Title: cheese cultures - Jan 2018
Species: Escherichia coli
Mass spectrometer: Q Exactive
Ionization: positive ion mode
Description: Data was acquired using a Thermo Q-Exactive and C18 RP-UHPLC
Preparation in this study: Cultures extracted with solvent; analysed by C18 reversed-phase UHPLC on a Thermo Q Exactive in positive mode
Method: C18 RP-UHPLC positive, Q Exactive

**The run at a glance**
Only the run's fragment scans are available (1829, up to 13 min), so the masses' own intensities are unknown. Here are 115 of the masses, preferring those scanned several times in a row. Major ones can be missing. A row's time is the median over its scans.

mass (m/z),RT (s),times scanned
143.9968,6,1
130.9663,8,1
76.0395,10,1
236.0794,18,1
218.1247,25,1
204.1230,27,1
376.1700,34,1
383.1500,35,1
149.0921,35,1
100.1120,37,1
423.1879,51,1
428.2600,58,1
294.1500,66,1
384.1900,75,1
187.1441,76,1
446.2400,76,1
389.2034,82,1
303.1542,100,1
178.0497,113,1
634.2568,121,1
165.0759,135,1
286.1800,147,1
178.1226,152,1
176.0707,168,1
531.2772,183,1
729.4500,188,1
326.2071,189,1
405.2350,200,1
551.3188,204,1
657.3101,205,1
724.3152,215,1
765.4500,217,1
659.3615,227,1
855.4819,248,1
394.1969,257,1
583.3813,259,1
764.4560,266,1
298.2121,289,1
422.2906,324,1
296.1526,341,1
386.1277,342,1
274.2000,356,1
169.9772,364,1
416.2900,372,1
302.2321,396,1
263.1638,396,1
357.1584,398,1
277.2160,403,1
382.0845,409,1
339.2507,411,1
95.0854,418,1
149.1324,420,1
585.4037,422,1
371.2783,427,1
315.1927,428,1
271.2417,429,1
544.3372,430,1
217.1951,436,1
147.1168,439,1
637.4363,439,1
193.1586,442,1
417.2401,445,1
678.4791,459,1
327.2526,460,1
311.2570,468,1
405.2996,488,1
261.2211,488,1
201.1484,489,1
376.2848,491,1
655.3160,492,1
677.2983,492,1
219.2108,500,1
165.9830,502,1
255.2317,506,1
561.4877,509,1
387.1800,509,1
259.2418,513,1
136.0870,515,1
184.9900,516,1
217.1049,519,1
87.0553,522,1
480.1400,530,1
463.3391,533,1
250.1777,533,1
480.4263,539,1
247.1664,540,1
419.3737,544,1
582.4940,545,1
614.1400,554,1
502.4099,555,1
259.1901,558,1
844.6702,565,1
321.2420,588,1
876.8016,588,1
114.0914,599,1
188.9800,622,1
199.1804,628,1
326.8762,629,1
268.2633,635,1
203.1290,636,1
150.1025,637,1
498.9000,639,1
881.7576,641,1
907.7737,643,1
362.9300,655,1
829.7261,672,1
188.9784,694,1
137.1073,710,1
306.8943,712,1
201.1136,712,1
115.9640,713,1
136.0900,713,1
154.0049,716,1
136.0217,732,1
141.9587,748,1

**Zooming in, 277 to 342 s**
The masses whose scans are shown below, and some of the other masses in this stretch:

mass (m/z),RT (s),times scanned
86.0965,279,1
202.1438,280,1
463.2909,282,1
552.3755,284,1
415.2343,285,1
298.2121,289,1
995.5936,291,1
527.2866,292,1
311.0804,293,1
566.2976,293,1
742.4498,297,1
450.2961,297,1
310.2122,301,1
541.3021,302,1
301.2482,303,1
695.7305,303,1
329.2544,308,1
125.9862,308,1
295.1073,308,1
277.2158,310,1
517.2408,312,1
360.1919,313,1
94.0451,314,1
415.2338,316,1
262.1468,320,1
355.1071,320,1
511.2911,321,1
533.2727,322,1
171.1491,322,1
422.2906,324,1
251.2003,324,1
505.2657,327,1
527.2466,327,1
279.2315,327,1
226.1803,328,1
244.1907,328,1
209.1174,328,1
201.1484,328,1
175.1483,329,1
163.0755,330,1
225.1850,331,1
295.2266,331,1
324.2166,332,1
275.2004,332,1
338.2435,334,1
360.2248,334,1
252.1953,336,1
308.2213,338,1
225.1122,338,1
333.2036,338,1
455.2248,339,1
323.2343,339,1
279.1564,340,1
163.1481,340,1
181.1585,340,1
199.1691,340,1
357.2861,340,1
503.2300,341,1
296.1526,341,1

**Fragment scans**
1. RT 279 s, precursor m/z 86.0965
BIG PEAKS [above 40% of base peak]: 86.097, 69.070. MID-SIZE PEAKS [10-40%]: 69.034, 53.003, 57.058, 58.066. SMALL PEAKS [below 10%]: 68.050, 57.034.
C5H12N+; most likely C5H11N as [M+H]+. No structure assigned. Confidence 0.80.
Structure candidates for C5H11N [M+H]+, most likely first:
pentan-2-imine, CCCC(C)=N: 0.07
Piperidine, C1CCNCC1: 0.07
other: 0.86
Annotated peaks:
58.066: C3H8N+ (C2H4 lost)
69.070: C5H9+ (NH3 lost)
86.097: precursor

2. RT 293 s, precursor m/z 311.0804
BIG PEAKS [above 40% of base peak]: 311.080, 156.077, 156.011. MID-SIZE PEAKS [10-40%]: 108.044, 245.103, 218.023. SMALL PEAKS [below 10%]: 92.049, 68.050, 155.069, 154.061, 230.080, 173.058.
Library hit: Sulfadimethoxine; C12H14N4O4S; [M+H]+; COc1cc(NS(=O)(=O)c2ccc(N)cc2)nc(OC)n1. The isomer Sulfadoxine (COc1ncnc(NS(=O)(=O)c2ccc(N)cc2)c1OC) fits about as well. Belongs to Benzenoids / Benzene and substituted derivatives.
Annotated peaks:
92.049: C6H6N+
108.044: C6H6NO+
154.061: C6H8N3O2+
156.011: C6H6NO2S+
156.077: C6H10N3O2+
218.023: C6H8N3O4S+ (C6H7N lost)
245.103: C12H13N4O2+ (H2O2S lost)
311.080: precursor

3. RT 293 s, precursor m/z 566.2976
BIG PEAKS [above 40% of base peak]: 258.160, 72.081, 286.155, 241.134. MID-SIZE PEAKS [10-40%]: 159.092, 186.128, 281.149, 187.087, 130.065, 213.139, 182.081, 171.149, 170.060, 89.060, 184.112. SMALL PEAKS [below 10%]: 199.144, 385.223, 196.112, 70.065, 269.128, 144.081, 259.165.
Tentatively Psegynamide C, CC(C)C(NC(=O)C(N)Cc1c[nH]c2ccccc12)C(=O)NC(C(=O)NC(Cc1ccc(O)cc1)C(=O)O)C(C)C or a related isomer (C30H39N5O6, [M+H]+). Confidence 0.65. Likely class: Polypeptides.
Annotated peaks:
70.065: C4H8N+
72.081: C4H10N+
130.065: C9H8N+
144.081: C10H10N+
159.092: C10H11N2+
170.060: C11H8NO+
171.149: C9H19N2O+
182.081: C9H12NO3+
184.112: C13H14N+
186.128: C13H16N+
187.087: C11H11N2O+
196.112: C14H14N+
199.144: C10H19N2O2+
213.139: C14H17N2+
241.134: C15H17N2O+
258.160: C15H20N3O+
269.128: C16H17N2O2+
281.149: C14H21N2O4+
286.155: C16H20N3O2+
385.223: C21H29N4O3+

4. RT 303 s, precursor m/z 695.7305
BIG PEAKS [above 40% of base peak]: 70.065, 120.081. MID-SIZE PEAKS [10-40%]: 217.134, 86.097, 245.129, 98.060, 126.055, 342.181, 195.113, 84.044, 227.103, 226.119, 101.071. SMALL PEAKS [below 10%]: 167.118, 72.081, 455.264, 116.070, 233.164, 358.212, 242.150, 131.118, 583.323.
Low-mass fragments fit 167.118 C9H15N2O+, 131.118 C6H15N2O+, 126.055 C6H8NO2+, 120.081 C8H10N+, 116.070 C5H10NO2+, 101.071 C4H9N2O+, 98.060 C5H8NO+, 86.097 C5H12N+, 84.044 C4H6NO+, 72.081 C4H10N+, 70.065 C4H8N+. Commonly read as 120.081 (phenylalanine immonium), 86.097 (leucine or isoleucine immonium), 70.065 (proline immonium), though other structures fit. Formula: undetermined. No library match.

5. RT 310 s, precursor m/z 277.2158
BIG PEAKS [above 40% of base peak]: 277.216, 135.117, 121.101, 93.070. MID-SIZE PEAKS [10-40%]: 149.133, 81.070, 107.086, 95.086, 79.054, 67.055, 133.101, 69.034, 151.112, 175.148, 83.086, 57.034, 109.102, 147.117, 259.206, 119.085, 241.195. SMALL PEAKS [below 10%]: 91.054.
Ion formula C18H29O2+; adduct and structure open. Confidence 1.00.
Annotated peaks:
57.034: C3H5O+
67.055: C5H7+
69.034: C4H5O+
79.054: C6H7+
81.070: C6H9+
83.086: C6H11+
91.054: C7H7+
93.070: C7H9+
95.086: C7H11+
107.086: C8H11+
109.102: C8H13+
119.085: C9H11+
121.101: C9H13+
133.101: C10H13+
135.117: C10H15+
147.117: C11H15+
149.133: C11H17+
151.112: C10H15O+
175.148: C13H19+
241.195: C18H25+ (2 H2O lost)
259.206: C18H27O+ (H2O lost)
277.216: precursor

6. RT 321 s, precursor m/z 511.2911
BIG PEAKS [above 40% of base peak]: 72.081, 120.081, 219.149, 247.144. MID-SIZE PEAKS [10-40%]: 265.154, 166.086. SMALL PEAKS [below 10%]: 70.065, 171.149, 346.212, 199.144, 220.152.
Likely Bilaid A, CC(C)C(NC(=O)C(N)Cc1ccccc1)C(=O)NC(C(=O)NC(Cc1ccccc1)C(=O)O)C(C)C or a close isomer (C28H38N4O5, [M+H]+). Confidence 0.72.
Annotated peaks:
70.065: C4H8N+
72.081: C4H10N+
120.081: C8H10N+
166.086: C9H12NO2+
171.149: C9H19N2O+
199.144: C10H19N2O2+
219.149: C13H19N2O+
247.144: C14H19N2O2+
265.154: C14H21N2O3+
346.212: C19H28N3O3+

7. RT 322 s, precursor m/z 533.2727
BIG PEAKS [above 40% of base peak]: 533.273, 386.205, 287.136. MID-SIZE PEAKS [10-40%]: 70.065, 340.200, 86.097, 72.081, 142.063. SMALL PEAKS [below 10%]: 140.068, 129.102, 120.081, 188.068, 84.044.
Appears at about the same time as scan 6, and the two masses fit one molecule, C28H38N4O5, as [M+H]+ there and [M+Na]+ here. Tentatively Bilaid A, CC(C)C(NC(=O)C(N)Cc1ccccc1)C(=O)NC(C(=O)NC(Cc1ccccc1)C(=O)O)C(C)C or a related isomer (C28H38N4O5, [M+Na]+). Confidence 0.69.
Annotated peaks:
70.065: C4H8N+
72.081: C4H10N+
84.044: C4H6NO+
86.097: C5H12N+
120.081: C8H10N+
129.102: C6H13N2O+
140.068: C5H11NNaO2+
142.063: C8H9NNa+
188.068: C9H11NNaO2+
340.200: C18H27N3NaO2+
386.205: C19H29N3NaO4+
533.273: precursor

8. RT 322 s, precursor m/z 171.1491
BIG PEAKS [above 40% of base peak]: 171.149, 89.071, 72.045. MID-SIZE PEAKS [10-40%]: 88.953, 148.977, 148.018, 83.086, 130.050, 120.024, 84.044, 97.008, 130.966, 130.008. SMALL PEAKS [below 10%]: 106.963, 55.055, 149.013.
Ion formula C9H19N2O+; adduct and structure open. Confidence 0.96.
Structure candidates for C9H18N2O [M+H]+, most likely first:
3-Cyclohexyl-1,1-dimethylurea, CN(C)C(=O)NC1CCCCC1: 0.37
other: 0.63
Annotated peaks:
55.055: C4H7+
72.045: C3H6NO+ (C6H13N lost)
83.086: C6H11+ (C3H8N2O lost)
84.044: C4H6NO+ (C5H13N lost)
89.071: C3H9N2O+ (C6H10 lost)
171.149: precursor

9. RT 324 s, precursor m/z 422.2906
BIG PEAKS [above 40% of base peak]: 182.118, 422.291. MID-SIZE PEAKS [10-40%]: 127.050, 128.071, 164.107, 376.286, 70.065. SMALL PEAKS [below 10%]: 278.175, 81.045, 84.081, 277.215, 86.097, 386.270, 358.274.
Best ion formula, uncertain: C24H40NO5+. This scan alone may not settle the call. Confidence 0.76.
Annotated peaks:
70.065: C4H8N+
84.081: C5H10N+
86.097: C5H12N+
128.071: C6H10NO2+
164.107: C10H14NO+
182.118: C10H16NO2+
277.215: C18H29O2+
278.175: C16H24NO3+
358.274: C23H36NO2+ (CH2O2 + H2O lost)
376.286: C23H38NO3+ (CH2O2 lost)
386.270: C24H36NO3+ (2 H2O lost)
422.291: precursor

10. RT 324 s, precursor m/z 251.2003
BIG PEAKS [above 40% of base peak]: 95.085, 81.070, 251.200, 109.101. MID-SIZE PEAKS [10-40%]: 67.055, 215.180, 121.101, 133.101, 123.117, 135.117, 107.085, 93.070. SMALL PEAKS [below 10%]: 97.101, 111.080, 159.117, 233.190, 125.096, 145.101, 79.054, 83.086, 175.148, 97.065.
Ion formula C16H27O2+; adduct and structure open. Confidence 1.00. Likely class: Fatty Acyls.
Annotated peaks:
67.055: C5H7+
79.054: C6H7+
81.070: C6H9+
83.086: C6H11+
93.070: C7H9+
95.085: C7H11+
97.065: C6H9O+
97.101: C7H13+
107.085: C8H11+
109.101: C8H13+
111.080: C7H11O+
121.101: C9H13+
123.117: C9H15+
125.096: C8H13O+
133.101: C10H13+
135.117: C10H15+
175.148: C13H19+ (C3H8O2 lost)
215.180: C16H23+ (2 H2O lost)
233.190: C16H25O+ (H2O lost)
251.200: precursor

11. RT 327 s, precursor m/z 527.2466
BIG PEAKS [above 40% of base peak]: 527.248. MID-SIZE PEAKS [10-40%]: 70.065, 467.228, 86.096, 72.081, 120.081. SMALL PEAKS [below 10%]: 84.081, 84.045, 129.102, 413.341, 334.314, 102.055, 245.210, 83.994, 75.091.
C25H36N4NaO7+; most likely C25H36N4O7 as [M+Na]+. No structure assigned. This ion alone may not settle the call. Confidence 0.89.
Annotated peaks:
70.065: C4H8N+
72.081: C4H10N+
75.091: C3H11N2+
84.045: C4H6NO+
84.081: C5H10N+
86.096: C5H12N+
102.055: C4H8NO2+
120.081: C8H10N+
129.102: C6H13N2O+
527.248: precursor

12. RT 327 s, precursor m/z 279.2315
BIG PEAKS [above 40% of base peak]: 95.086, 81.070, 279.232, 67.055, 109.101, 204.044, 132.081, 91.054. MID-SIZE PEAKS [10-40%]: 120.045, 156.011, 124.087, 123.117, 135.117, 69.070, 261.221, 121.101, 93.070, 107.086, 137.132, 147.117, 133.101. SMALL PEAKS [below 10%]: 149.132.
Ion formula C18H31O2+; adduct and structure open. Confidence 1.00. Likely class: Fatty Acyls.
Annotated peaks:
67.055: C5H7+
69.070: C5H9+
81.070: C6H9+
91.054: C7H7+
93.070: C7H9+
95.086: C7H11+
107.086: C8H11+
109.101: C8H13+
121.101: C9H13+
123.117: C9H15+
133.101: C10H13+
135.117: C10H15+
137.132: C10H17+
147.117: C11H15+
149.132: C11H17+
261.221: C18H29O+ (H2O lost)
279.232: precursor

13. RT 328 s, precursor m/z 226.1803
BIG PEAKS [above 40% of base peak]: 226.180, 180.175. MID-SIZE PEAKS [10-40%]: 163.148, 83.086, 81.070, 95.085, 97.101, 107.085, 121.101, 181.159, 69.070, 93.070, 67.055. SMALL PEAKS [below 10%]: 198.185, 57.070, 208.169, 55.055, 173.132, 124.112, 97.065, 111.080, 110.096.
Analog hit: FA 13:1;O2 | [M+H-H2O]+ | delta -0.9840 | +HN -O. That gives C13H24NO2+. Suggests O replaced by NH (such as acid to amide). Treat the relationship as a lead only.
Annotated peaks:
55.055: C4H7+
57.070: C4H9+
67.055: C5H7+
69.070: C5H9+
81.070: C6H9+
83.086: C6H11+
93.070: C7H9+
95.085: C7H11+
97.065: C6H9O+
97.101: C7H13+
107.085: C8H11+
110.096: C7H12N+
111.080: C7H11O+
121.101: C9H13+
124.112: C8H14N+
163.148: C12H19+ (CH5NO2 lost)
180.175: C12H22N+ (CH2O2 lost)
181.159: C12H21O+ (CH3NO lost)
226.180: precursor

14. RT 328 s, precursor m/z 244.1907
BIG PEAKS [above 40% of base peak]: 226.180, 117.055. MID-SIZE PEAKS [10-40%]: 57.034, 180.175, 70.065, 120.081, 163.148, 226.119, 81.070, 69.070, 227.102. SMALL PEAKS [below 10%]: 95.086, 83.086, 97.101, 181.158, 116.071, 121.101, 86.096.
C13H26NO3+; most likely C13H25NO3 as [M+H]+. No structure assigned. Confidence 0.83.
Annotated peaks:
57.034: C3H5O+
69.070: C5H9+
70.065: C4H8N+
81.070: C6H9+
83.086: C6H11+
86.096: C5H12N+
95.086: C7H11+
97.101: C7H13+
116.071: C5H10NO2+
117.055: C5H9O3+
120.081: C8H10N+
121.101: C9H13+
163.148: C12H19+
180.175: C12H22N+ (CH2O2 + H2O lost)
181.158: C12H21O+ (CH5NO2 lost)
226.180: C13H24NO2+ (H2O lost)

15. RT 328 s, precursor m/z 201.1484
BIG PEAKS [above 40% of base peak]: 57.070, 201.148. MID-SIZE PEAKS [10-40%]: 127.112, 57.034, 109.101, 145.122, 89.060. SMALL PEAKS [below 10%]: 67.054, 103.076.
Ion formula C11H21O3+; adduct and structure open. Confidence 1.00.
Annotated peaks:
57.034: C3H5O+
57.070: C4H9+
67.054: C5H7+
103.076: C5H11O2+ (C6H10O lost)
109.101: C8H13+ (C3H8O3 lost)
127.112: C8H15O+ (C3H6O2 lost)
145.122: C8H17O2+ (C3H4O lost)
201.148: precursor

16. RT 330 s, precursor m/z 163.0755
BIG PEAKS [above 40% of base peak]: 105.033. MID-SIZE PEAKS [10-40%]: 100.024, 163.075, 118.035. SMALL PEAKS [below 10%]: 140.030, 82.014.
Ion formula C10H11O2+; adduct and structure open. Confidence 0.98.
Annotated peaks:
105.033: C7H5O+ (C3H6O lost)
163.075: precursor

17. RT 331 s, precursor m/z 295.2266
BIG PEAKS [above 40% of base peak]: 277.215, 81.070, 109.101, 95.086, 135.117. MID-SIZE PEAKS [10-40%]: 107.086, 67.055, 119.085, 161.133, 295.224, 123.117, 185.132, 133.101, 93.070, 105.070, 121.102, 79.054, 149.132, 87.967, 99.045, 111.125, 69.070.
Ion formula C18H31O3+; adduct and structure open. Confidence 1.00.
Annotated peaks:
67.055: C5H7+
69.070: C5H9+
79.054: C6H7+
81.070: C6H9+
93.070: C7H9+
95.086: C7H11+
99.045: C5H7O2+
105.070: C8H9+
107.086: C8H11+
109.101: C8H13+
119.085: C9H11+
121.102: C9H13+
123.117: C9H15+
133.101: C10H13+
135.117: C10H15+
149.132: C11H17+
161.133: C12H17+
277.215: C18H29O2+ (H2O lost)
295.224: precursor

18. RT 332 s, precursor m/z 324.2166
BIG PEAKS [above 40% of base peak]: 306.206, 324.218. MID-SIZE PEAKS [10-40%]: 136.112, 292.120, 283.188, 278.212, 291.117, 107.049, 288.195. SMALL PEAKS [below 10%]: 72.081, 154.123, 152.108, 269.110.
C18H30NO4+; most likely C18H29NO4 as [M+H]+. No structure assigned. Confidence 0.84.
Annotated peaks:
72.081: C4H10N+
107.049: C7H7O+
136.112: C9H14N+
152.108: C9H14NO+
154.123: C9H16NO+
278.212: C17H28NO2+ (CH2O2 lost)
288.195: C18H26NO2+ (2 H2O lost)
306.206: C18H28NO3+ (H2O lost)
324.218: precursor

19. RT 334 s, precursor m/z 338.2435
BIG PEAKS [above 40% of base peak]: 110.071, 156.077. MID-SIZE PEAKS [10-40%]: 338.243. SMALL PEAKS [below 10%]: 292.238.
Level 2: C18H31N3O3 | [M+H]+ | CCCCCCCCCCCC(=O)NC(Cc1c[nH]cn1)C(=O)O Could also be His-C12:0.
Annotated peaks:
110.071: C5H8N3+
156.077: C6H10N3O2+
292.238: C17H30N3O+ (CH2O2 lost)
338.243: precursor

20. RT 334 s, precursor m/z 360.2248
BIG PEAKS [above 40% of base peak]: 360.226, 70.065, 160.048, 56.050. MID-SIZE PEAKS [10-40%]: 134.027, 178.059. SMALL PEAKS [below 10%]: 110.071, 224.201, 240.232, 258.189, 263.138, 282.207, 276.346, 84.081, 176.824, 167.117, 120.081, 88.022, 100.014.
Elutes with scan 19, and the two masses fit one molecule, C18H31N3O3, as [M+H]+ there and [M+Na]+ here. From this scan alone: Tentatively 2-(dodecanoylamino)-3-(1H-imidazol-5-yl)propanoic acid, CCCCCCCCCCCC(=O)NC(Cc1cnc[nH]1)C(=O)O or a related isomer (C18H31N3O3, [M+Na]+). This ion alone may not settle the call. Confidence 0.56.
Annotated peaks:
56.050: C3H6N+
70.065: C4H8N+
84.081: C5H10N+
110.071: C5H8N3+
120.081: C8H10N+
160.048: C6H7N3NaO+
167.117: C9H15N2O+
178.059: C6H9N3NaO2+
224.201: C14H26NO+
240.232: C15H30NO+
263.138: C14H19N2O3+
282.207: C16H28NO3+ (C2H3N2Na lost)
360.226: precursor

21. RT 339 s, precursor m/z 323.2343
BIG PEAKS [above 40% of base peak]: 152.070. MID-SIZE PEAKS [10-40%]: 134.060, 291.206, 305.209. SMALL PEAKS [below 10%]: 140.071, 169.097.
Low-mass fragments fit 169.097 C8H13N2O2+, 152.070 C8H10NO2+, 140.071 C7H10NO2+. Formula: undetermined. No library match.

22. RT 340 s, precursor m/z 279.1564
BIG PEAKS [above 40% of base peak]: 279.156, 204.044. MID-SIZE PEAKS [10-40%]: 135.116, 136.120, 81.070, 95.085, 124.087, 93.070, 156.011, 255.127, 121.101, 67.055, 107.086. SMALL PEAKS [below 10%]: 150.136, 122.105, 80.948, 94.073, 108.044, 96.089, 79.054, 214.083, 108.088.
Ion formula C14H24NaO4+; adduct and structure open. This ion alone may not settle the call. Confidence 0.91.
Annotated peaks:
67.055: C5H7+
79.054: C6H7+
81.070: C6H9+
93.070: C7H9+
95.085: C7H11+
107.086: C8H11+
121.101: C9H13+
135.116: C10H15+
279.156: precursor

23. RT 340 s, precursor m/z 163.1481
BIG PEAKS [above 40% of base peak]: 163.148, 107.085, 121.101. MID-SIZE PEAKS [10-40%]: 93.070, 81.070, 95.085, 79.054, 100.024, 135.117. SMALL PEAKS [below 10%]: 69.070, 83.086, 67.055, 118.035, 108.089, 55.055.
Ion formula C12H19+; adduct and structure open. May be an in-source fragment. Confidence 1.00.
Annotated peaks:
55.055: C4H7+
67.055: C5H7+ (C7H12 lost)
69.070: C5H9+ (C7H10 lost)
79.054: C6H7+ (C6H12 lost)
81.070: C6H9+ (C6H10 lost)
83.086: C6H11+ (C6H8 lost)
93.070: C7H9+ (C5H10 lost)
95.085: C7H11+ (C5H8 lost)
107.085: C8H11+ (C4H8 lost)
121.101: C9H13+ (C3H6 lost)
135.117: C10H15+ (C2H4 lost)
163.148: precursor

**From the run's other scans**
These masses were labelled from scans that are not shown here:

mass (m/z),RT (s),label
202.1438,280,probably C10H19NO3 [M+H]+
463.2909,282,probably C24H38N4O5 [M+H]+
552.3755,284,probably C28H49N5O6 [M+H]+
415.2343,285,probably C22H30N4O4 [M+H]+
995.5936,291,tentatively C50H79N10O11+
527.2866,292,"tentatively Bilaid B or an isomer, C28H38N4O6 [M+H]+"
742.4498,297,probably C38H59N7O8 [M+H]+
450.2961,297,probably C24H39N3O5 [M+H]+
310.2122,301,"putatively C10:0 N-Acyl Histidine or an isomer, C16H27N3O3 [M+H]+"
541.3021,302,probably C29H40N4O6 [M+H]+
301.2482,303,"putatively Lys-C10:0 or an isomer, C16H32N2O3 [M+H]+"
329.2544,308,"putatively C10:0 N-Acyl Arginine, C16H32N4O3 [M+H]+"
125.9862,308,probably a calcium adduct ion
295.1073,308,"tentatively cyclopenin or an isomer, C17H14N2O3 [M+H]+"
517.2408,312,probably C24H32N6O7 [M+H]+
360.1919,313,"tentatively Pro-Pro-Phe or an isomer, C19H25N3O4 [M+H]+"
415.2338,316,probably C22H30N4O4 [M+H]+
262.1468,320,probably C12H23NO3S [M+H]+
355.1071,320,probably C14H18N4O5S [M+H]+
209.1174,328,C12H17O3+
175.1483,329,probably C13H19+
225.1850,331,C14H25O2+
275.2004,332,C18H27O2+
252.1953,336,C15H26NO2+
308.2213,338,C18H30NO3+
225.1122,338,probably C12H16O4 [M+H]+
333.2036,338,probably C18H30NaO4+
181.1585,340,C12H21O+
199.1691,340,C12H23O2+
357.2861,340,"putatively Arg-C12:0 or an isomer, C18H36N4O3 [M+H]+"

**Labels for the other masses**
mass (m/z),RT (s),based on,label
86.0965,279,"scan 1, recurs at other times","probably C5H11N [M+H]+ (perhaps background, or a peak's tail)"
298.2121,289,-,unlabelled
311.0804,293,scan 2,"putatively Sulfadimethoxine or an isomer, C12H14N4O4S [M+H]+, often an added standard"
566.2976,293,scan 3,"tentatively Psegynamide C or an isomer, C30H39N5O6 [M+H]+"
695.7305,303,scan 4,unlabelled
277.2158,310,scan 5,C18H29O2+
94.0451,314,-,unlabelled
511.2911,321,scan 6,"likely Bilaid A or an isomer, C28H38N4O5 [M+H]+"
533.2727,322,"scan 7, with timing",probably [M+Na]+ of the molecule that gives 511.2911 (likely Bilaid A or an isomer)
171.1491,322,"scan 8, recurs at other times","C9H19N2O+ (perhaps background, or a peak's tail)"
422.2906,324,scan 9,tentatively C24H40NO5+
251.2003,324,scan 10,C16H27O2+
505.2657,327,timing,probably [M+H]+ of the molecule that gives 527.2466 (C25H36N4O7)
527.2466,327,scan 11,probably C25H36N4O7 [M+Na]+
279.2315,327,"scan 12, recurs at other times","C18H31O2+ (perhaps background, or a peak's tail)"
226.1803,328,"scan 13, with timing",probably [M+H-H2O]+ of the molecule that gives 244.1907 (C13H25NO3)
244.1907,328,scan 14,probably C13H25NO3 [M+H]+
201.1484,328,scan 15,C11H21O3+
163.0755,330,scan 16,C10H11O2+
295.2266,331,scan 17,C18H31O3+
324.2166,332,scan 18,probably C18H29NO4 [M+H]+
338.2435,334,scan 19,"putatively CCCCCCCCCCCC(=O)NC(Cc1c[nH]cn1)C(=O)O or an isomer, C18H31N3O3 [M+H]+"
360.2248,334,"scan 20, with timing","tentatively 2-(dodecanoylamino)-3-(1H-imidazol-5-yl)propanoic acid or an isomer, C18H31N3O3 [M+Na]+, though it may just be [M+Na]+ of the molecule that gives 338.2435 (putatively CCCCCCCCCCCC(=O)NC(Cc1c[nH]cn1)C(=O)O or an isomer)"
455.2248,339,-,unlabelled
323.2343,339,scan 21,unlabelled
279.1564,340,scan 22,probably C14H24NaO4+
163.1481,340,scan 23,C12H19+
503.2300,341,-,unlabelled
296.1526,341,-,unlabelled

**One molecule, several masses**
- At 321 s, 2 masses probably come from one molecule, likely Bilaid A or an isomer (C28H38N4O5): 511.2911 [M+H]+ and 533.2727 [M+Na]+.
- At 327 s, 2 masses probably come from one molecule, C25H36N4O7: 527.2466 [M+Na]+ and 505.2657 [M+H]+.
- At 328 s, 2 masses probably come from one molecule, C13H25NO3: 244.1907 [M+H]+ and 226.1803 [M+H-H2O]+.